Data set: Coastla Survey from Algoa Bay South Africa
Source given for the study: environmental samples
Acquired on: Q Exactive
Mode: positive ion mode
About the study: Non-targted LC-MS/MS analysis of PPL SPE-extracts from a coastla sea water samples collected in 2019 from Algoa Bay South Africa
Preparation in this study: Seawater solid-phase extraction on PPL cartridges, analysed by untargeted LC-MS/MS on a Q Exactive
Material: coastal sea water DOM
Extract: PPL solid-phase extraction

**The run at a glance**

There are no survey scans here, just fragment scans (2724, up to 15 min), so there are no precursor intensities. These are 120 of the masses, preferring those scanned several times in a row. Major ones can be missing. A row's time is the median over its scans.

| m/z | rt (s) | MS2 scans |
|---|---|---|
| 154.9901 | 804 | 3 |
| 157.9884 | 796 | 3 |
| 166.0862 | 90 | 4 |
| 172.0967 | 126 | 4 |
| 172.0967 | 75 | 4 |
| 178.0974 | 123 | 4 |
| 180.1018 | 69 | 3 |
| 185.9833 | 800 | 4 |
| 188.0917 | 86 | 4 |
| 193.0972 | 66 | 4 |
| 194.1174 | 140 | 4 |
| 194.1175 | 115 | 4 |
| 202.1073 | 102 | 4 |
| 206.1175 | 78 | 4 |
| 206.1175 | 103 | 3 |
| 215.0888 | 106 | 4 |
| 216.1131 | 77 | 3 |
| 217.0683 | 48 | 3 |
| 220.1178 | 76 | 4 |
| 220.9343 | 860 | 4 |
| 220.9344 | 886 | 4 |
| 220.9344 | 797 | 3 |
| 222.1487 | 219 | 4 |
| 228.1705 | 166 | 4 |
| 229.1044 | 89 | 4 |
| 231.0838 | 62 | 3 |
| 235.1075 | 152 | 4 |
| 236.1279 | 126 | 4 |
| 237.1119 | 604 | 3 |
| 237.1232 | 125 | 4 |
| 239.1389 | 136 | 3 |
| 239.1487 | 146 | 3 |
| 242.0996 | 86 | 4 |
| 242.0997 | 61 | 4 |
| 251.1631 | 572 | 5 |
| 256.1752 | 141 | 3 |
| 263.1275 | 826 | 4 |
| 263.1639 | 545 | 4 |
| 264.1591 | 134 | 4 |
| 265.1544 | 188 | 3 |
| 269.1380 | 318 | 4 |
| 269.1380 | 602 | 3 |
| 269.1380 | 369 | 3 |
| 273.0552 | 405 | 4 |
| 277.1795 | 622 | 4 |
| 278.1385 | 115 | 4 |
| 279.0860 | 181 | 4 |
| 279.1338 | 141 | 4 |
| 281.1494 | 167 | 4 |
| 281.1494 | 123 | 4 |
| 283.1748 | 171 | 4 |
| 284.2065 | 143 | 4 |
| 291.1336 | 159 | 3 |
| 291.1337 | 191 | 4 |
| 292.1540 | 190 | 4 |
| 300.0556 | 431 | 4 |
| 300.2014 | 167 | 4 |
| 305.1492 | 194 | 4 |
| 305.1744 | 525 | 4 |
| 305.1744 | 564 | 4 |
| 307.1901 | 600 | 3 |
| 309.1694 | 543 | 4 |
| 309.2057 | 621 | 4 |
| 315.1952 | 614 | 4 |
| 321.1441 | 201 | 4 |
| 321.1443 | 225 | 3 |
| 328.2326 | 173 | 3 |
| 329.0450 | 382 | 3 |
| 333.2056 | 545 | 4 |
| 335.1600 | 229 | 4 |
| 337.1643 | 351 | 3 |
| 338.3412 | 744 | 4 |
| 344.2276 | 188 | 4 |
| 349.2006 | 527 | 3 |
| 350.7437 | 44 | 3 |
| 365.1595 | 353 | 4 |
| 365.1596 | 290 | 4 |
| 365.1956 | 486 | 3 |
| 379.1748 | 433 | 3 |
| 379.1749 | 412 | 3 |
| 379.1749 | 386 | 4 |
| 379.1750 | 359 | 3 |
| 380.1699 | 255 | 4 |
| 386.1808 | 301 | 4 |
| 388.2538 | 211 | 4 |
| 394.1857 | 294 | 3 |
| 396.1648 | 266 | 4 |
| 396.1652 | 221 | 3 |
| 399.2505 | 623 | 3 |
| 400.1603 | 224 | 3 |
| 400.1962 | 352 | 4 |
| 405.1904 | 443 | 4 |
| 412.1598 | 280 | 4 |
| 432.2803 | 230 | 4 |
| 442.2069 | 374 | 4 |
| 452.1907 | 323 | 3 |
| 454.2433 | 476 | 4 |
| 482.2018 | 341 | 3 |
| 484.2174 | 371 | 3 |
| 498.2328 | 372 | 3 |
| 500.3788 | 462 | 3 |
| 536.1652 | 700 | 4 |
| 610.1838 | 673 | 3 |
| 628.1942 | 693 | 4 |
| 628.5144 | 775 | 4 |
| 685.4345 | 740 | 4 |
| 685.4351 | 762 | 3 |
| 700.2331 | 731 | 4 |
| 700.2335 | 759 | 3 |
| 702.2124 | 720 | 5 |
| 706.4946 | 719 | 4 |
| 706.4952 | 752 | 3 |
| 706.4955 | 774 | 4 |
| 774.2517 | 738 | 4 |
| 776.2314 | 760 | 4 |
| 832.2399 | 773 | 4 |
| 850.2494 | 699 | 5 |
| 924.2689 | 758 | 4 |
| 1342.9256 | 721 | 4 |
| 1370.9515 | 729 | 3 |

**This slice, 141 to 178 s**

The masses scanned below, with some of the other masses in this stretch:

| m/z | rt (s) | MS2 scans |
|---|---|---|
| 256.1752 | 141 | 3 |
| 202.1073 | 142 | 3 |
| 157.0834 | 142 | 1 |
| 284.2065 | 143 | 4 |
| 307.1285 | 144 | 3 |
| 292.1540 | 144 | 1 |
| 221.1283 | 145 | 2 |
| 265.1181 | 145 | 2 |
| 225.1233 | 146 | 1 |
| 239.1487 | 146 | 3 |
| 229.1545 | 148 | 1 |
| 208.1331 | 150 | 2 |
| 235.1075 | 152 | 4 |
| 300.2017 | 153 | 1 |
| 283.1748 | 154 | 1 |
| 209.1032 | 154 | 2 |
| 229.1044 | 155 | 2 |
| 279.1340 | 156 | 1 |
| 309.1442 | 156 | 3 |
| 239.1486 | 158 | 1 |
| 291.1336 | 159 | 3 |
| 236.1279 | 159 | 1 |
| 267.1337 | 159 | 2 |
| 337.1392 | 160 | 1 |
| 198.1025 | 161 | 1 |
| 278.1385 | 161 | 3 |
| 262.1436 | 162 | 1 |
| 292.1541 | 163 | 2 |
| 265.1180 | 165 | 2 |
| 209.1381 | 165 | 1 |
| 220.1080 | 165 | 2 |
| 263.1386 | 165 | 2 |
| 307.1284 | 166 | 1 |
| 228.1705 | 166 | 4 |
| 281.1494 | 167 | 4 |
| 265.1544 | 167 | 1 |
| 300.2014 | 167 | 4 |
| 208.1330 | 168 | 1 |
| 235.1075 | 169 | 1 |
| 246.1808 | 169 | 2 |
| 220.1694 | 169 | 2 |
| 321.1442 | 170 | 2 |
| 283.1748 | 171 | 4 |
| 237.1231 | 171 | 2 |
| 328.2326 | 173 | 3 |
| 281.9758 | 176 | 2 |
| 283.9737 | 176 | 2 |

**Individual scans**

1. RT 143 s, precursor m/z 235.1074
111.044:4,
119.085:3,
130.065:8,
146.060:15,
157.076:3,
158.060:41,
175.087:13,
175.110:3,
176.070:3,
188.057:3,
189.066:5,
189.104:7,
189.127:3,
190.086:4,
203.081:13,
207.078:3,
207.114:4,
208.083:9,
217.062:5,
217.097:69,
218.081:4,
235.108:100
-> Composition C12H15N2O3+; not identified further.
Annotated peaks: 111.044 C6H7O2+; 119.085 C9H11+; 130.065 C9H8N+; 146.060 C9H8NO+; 157.076 C10H9N2+; 158.060 C10H8NO+; 175.087 C10H11N2O+; 176.070 C10H10NO2+; 189.066 C10H9N2O2+; 190.086 C11H12NO2+; 203.081 C11H11N2O2+; 207.114 C11H15N2O2+; 217.097 C12H13N2O2+; 218.081 C12H12NO3+; 235.108 C12H15N2O3+ (precursor)

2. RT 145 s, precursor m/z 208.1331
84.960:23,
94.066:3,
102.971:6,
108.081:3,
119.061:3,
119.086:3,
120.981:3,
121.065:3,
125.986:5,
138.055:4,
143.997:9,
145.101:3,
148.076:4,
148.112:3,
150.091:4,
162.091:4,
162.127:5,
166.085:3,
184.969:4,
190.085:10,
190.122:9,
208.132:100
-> Ion formula probably C12H18NO2+.

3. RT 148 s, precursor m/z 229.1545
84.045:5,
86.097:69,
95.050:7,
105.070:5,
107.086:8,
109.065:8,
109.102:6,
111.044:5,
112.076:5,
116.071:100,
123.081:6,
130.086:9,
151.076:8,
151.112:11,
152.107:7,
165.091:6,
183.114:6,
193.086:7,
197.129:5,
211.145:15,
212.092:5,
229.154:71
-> C11H21N2O3+; most likely C11H20N2O3 as [M+H]+. No structure assigned. Likely class: Carboxylic acids and derivatives.
Annotated peaks: 84.045 C4H6NO+; 86.097 C5H12N+; 95.050 C6H7O+; 105.070 C8H9+; 107.086 C8H11+; 109.065 C7H9O+; 109.102 C8H13+; 111.044 C6H7O2+; 112.076 C6H10NO+; 116.071 C5H10NO2+; 130.086 C6H12NO2+; 151.076 C9H11O2+; 151.112 C10H15O+; 152.107 C9H14NO+; 165.091 C10H13O2+; 197.129 C10H17N2O2+; 211.145 C11H19N2O2+; 229.154 C11H21N2O3+ (precursor)

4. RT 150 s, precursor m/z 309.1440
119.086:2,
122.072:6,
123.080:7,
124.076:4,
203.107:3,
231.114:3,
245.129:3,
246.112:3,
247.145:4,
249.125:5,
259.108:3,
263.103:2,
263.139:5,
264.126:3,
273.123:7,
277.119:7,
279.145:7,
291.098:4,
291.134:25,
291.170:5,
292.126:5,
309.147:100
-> Mass differences fit H2O to 291.134, CH4O to 277.119, 2 H2O to 273.123, CH2O2 to 263.139. Ranked ion formulas (unconfirmed): C15H21N2O5+ 0.76. If right, neutral C15H20N2O5, [M+H]+. Assuming C15H21N2O5+: assigned ions: 291.134 C15H19N2O4+, 277.119 C14H17N2O4+, 273.123 C15H17N2O3+, 263.139 C14H19N2O3+, 263.103 C13H15N2O4+, 259.108 C14H15N2O3+, 247.145 C14H19N2O2+, 246.112 C14H16NO3+, 245.129 C14H17N2O2+, 231.114 C13H15N2O2+, 203.107 C13H15O2+, 124.076 C7H10NO+, 119.086 C9H11+.

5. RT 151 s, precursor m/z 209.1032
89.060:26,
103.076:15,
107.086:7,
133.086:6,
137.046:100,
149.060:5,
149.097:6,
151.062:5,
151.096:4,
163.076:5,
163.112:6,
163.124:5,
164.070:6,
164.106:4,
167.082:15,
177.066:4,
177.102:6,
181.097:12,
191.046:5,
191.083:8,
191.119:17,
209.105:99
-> Ranked ion formulas (unconfirmed): C9H13N4O2+ 0.66. Assuming C9H13N4O2+: fragment formulas: 167.082 C8H11N2O2+, 151.062 C6H7N4O+, 137.046 C5H5N4O+, 103.076 C5H11O2+.

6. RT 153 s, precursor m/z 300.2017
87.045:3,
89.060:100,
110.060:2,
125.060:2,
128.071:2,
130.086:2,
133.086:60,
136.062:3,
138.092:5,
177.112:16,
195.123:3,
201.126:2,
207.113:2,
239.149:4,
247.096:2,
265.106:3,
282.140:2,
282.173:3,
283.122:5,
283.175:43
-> Hexaethylene glycol, OCCOCCOCCOCCOCCOCCO; C12H26O7, [M+NH4]+. No standard was run. Likely class: Organooxygen compounds.
Annotated peaks: 89.060 C4H9O2+; 239.149 C10H23O6+; 283.175 C12H27O7+
Possible structures for C12H26O7 [M+NH4]+ (probability): Hexaethylene glycol, OCCOCCOCCOCCOCCOCCO: 0.93; something else: 0.07

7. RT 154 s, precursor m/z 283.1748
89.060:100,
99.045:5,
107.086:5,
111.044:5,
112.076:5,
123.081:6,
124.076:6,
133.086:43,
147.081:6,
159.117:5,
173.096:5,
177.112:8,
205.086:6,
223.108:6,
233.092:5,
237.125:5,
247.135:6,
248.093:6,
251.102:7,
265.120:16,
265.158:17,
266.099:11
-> Elutes with scan 6, and the two masses fit one molecule, C12H26O7, as [M+NH4]+ there and [M+H]+ here. Going by this scan only: By mass alone: 124.076 C7H10NO+, 112.076 C6H10NO+, 111.044 C6H7O2+, 107.086 C8H11+, 99.045 C5H7O2+.

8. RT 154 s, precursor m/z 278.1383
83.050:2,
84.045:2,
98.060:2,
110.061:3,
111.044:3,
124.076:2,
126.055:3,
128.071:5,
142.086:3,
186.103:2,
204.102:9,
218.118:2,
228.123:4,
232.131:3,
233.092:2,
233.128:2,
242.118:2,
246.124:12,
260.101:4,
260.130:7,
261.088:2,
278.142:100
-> Mass differences fit 2 H2O to 242.118, C2H4O2 to 218.118. By mass alone: 142.086 C7H12NO2+, 128.071 C6H10NO2+, 126.055 C6H8NO2+, 124.076 C7H10NO+, 111.044 C6H7O2+, 98.060 C5H8NO+, 83.050 C5H7O+.

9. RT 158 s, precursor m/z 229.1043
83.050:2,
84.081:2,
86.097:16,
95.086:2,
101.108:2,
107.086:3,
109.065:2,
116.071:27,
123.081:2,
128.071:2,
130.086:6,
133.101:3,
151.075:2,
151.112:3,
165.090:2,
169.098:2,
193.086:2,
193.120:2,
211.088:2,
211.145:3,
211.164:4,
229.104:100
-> No annotation.

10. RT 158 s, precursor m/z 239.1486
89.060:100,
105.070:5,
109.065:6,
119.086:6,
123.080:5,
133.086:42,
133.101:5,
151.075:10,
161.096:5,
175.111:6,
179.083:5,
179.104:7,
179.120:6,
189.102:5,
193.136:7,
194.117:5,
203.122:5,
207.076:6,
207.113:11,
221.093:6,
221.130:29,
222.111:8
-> By mass alone: 109.065 C7H9O+, 105.070 C8H9+.

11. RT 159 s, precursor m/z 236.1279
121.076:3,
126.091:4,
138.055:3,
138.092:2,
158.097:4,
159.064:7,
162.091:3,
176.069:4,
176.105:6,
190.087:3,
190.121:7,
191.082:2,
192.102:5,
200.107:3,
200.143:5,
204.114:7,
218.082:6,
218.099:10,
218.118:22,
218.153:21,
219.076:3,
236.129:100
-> C13H18NO3+; most likely C13H17NO3 as [M+H]+. No structure assigned.

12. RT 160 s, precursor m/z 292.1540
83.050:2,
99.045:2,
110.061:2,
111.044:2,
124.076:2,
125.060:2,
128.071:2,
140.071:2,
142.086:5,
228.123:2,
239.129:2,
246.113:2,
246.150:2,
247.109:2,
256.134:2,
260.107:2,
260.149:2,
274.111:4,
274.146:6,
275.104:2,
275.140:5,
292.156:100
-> Mass differences fit 2 H2O to 256.134, C2H6O to 246.113. By mass alone: 142.086 C7H12NO2+, 140.071 C7H10NO2+, 128.071 C6H10NO2+, 125.060 C7H9O2+, 124.076 C7H10NO+, 111.044 C6H7O2+.

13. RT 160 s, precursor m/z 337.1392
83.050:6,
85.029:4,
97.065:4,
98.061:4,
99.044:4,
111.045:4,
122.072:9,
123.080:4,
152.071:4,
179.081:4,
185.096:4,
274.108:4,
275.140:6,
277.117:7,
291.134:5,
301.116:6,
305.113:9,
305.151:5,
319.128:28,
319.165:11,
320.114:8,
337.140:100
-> C16H21N2O6+; most likely C16H20N2O6 as [M+H]+. No structure assigned.
Annotated peaks: 83.050 C5H7O+; 85.029 C4H5O2+; 97.065 C6H9O+; 98.061 C5H8NO+; 99.044 C5H7O2+; 111.045 C6H7O2+; 122.072 C8H10O+•; 152.071 C8H10NO2+; 179.081 C9H11N2O2+; 185.096 C13H13O+; 274.108 C15H16NO4+; 275.140 C15H19N2O3+; 291.134 C15H19N2O4+; 305.113 C15H17N2O5+; 319.128 C16H19N2O5+; 337.140 C16H21N2O6+ (precursor)

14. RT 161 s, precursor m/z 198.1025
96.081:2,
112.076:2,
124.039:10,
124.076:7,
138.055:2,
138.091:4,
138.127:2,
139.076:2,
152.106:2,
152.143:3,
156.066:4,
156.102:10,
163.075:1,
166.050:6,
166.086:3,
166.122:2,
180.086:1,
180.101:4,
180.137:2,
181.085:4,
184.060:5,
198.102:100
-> By mass alone: 138.127 C9H16N+, 96.081 C6H10N+.

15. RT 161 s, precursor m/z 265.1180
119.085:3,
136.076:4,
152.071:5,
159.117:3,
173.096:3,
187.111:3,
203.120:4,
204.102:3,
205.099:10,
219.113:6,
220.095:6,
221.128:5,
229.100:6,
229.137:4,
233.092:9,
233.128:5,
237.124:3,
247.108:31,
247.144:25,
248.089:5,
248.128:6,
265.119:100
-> Composition C13H17N2O4+; not identified further.
Annotated peaks: 119.085 C9H11+; 136.076 C8H10NO+; 152.071 C8H10NO2+; 159.117 C12H15+; 204.102 C12H14NO2+; 219.113 C12H15N2O2+; 221.128 C12H17N2O2+; 233.092 C12H13N2O3+; 237.124 C12H17N2O3+; 247.108 C13H15N2O3+; 265.119 C13H17N2O4+ (precursor)

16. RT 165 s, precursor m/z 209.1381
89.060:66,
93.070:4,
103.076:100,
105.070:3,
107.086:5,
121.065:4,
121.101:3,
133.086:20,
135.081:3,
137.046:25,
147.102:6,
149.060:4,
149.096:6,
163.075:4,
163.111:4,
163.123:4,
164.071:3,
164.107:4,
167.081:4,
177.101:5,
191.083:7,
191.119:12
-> By mass alone: 147.102 C7H15O3+, 137.046 C5H5N4O+, 107.086 C8H11+, 103.076 C5H11O2+.

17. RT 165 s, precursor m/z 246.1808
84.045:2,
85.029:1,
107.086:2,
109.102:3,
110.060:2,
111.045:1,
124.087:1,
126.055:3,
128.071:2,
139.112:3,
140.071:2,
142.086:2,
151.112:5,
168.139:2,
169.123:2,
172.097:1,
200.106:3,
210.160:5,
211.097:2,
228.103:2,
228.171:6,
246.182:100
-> Ion formula probably C11H24N3O3+. This ion alone may not settle the call.
Annotated peaks: 84.045 C4H6NO+; 85.029 C4H5O2+; 107.086 C8H11+; 109.102 C8H13+; 110.060 C6H8NO+; 111.045 C6H7O2+; 124.087 C6H10N3+; 126.055 C6H8NO2+; 128.071 C6H10NO2+; 139.112 C9H15O+; 142.086 C7H12NO2+; 151.112 C10H15O+; 168.139 C10H18NO+; 169.123 C10H17O2+; 172.097 C8H14NO3+; 210.160 C11H20N3O+; 228.171 C11H22N3O2+; 246.182 C11H24N3O3+ (precursor)

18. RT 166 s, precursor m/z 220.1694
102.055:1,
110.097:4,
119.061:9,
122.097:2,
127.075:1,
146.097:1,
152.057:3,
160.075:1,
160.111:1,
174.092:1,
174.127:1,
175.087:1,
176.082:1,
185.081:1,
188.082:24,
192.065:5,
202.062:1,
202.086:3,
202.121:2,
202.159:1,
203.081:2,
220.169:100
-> Ion formula probably C14H22NO+.

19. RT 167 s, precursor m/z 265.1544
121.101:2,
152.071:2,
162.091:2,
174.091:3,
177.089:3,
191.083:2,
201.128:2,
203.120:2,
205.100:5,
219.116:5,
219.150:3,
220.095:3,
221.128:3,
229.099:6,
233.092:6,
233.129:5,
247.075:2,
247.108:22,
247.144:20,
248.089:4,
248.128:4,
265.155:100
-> Composition C14H21N2O3+; not identified further. A better scan would help confirm this.

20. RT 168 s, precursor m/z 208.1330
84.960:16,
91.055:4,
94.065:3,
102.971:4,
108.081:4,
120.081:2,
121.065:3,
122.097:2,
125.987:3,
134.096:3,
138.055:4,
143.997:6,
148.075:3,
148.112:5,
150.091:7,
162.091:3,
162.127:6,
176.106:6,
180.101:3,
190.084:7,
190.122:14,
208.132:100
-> Ion formula probably C12H18NO2+.
Annotated peaks: 91.055 C7H7+; 94.065 C6H8N+; 108.081 C7H10N+; 120.081 C8H10N+; 121.065 C8H9O+; 122.097 C8H12N+; 134.096 C9H12N+; 138.055 C7H8NO2+; 148.075 C9H10NO+; 148.112 C10H14N+; 150.091 C9H12NO+; 162.091 C10H12NO+; 162.127 C11H16N+; 176.106 C11H14NO+; 180.101 C10H14NO2+; 190.122 C12H16NO+; 208.132 C12H18NO2+ (precursor)

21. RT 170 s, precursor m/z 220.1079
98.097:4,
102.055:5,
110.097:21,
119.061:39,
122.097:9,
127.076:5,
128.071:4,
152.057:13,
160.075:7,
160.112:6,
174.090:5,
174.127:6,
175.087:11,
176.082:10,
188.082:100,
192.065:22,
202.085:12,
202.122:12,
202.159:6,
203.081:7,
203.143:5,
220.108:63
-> Ion formula probably C11H14N3O2+.
Annotated peaks: 102.055 C4H8NO2+; 110.097 C7H12N+; 119.061 C7H7N2+; 122.097 C8H12N+; 127.076 C7H11O2+; 128.071 C6H10NO2+; 160.075 C10H10NO+; 175.087 C10H11N2O+; 176.082 C9H10N3O+; 188.082 C10H10N3O+; 203.081 C11H11N2O2+; 220.108 C11H14N3O2+ (precursor)

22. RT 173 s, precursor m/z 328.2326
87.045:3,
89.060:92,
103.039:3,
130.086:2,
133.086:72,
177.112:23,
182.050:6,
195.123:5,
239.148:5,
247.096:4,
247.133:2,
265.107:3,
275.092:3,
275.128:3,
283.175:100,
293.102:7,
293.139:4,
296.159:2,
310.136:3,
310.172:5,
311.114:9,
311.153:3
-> C14H34NO7+; most likely C14H30O7 as [M+NH4]+. No structure assigned.
Annotated peaks: 89.060 C4H9O2+; 177.112 C8H17O4+; 195.123 C8H19O5+; 239.148 C10H23O6+; 283.175 C12H27O7+

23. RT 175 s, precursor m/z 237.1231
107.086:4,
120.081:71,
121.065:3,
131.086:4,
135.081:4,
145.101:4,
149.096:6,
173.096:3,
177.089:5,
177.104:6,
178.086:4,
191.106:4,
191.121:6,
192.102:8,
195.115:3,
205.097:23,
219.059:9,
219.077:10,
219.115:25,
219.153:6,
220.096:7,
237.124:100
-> C12H17N2O3+; most likely C12H16N2O3 as [M+H]+. No structure assigned.
Annotated peaks: 107.086 C8H11+; 120.081 C8H10N+; 121.065 C8H9O+; 131.086 C10H11+; 149.096 C10H13O+; 178.086 C10H12NO2+; 192.102 C11H14NO2+; 205.097 C11H13N2O2+; 220.096 C12H14NO3+; 237.124 C12H17N2O3+ (precursor)

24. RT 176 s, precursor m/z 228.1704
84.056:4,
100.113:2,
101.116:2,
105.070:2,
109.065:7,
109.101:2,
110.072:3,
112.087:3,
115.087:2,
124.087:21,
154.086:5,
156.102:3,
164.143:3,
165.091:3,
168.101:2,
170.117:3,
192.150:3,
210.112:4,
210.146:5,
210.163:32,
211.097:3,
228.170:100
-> Composition C11H22N3O2+; not identified further.

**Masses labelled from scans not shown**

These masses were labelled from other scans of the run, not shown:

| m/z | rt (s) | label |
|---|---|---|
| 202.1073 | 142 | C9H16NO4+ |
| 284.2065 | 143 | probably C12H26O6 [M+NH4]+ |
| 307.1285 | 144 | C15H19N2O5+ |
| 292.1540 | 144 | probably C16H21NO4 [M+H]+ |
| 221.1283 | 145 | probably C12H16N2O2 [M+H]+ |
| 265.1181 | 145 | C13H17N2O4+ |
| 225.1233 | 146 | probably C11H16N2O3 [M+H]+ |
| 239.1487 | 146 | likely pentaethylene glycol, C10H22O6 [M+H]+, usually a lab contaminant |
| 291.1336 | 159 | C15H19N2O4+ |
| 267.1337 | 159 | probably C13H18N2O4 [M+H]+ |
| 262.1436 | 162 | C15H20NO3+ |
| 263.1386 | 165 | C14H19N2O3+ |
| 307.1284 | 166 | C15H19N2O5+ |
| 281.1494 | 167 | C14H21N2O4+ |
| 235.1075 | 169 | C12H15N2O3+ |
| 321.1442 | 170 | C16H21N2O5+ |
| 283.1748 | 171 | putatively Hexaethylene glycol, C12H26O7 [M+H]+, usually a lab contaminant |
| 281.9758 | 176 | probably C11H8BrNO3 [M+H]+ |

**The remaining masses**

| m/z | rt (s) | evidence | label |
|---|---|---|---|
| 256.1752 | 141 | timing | probably [M+NH4]+ of the molecule that gives 239.1487 (likely pentaethylene glycol), usually a lab contaminant |
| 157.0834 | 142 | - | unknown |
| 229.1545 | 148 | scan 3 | probably C11H20N2O3 [M+H]+ |
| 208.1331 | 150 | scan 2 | tentatively C12H18NO2+ |
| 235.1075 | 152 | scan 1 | C12H15N2O3+ |
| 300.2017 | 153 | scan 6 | Hexaethylene glycol, C12H26O7 [M+NH4]+, usually a lab contaminant |
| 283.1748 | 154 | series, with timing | probably [M+H]+ of the molecule that gives 300.2017 (Hexaethylene glycol), usually a lab contaminant |
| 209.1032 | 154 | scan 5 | unknown |
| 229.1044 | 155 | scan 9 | unknown |
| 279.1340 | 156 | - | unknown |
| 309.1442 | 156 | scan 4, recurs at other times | unknown (perhaps background, or a peak's tail) |
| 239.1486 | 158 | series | likely an ethoxylated polymer, one of a series with steps of C2H4O |
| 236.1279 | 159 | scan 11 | probably C13H17NO3 [M+H]+ |
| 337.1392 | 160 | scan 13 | probably C16H20N2O6 [M+H]+ |
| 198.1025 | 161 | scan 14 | unknown |
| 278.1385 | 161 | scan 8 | unknown |
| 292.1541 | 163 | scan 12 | unknown |
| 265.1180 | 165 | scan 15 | C13H17N2O4+ |
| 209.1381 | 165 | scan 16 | unknown |
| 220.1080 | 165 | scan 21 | tentatively C11H14N3O2+ |
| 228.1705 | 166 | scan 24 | probably C11H22N3O2+ |
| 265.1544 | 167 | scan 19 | probably C14H21N2O3+ |
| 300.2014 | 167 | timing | probably [M+NH4]+ of the molecule that gives 283.1748 (putatively Hexaethylene glycol), usually a lab contaminant |
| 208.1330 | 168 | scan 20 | tentatively C12H18NO2+ |
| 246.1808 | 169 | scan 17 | tentatively C11H24N3O3+ |
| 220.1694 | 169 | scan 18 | tentatively C14H22NO+ |
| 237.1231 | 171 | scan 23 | probably C12H16N2O3 [M+H]+ |
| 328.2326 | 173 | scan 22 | probably C14H30O7 [M+NH4]+ |
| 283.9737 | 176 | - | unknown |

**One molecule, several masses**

- At 146 s, 2 masses probably come from one molecule, likely pentaethylene glycol (C10H22O6), usually a lab contaminant: 239.1487 [M+H]+ and 256.1752 [M+NH4]+.
- At 153 s, 2 masses probably come from one molecule, Hexaethylene glycol (C12H26O7), usually a lab contaminant: 300.2017 [M+NH4]+ and 283.1748 [M+H]+.
- At 171 s, 2 masses probably come from one molecule, putatively Hexaethylene glycol (C12H26O7), usually a lab contaminant: 283.1748 [M+H]+ and 300.2014 [M+NH4]+.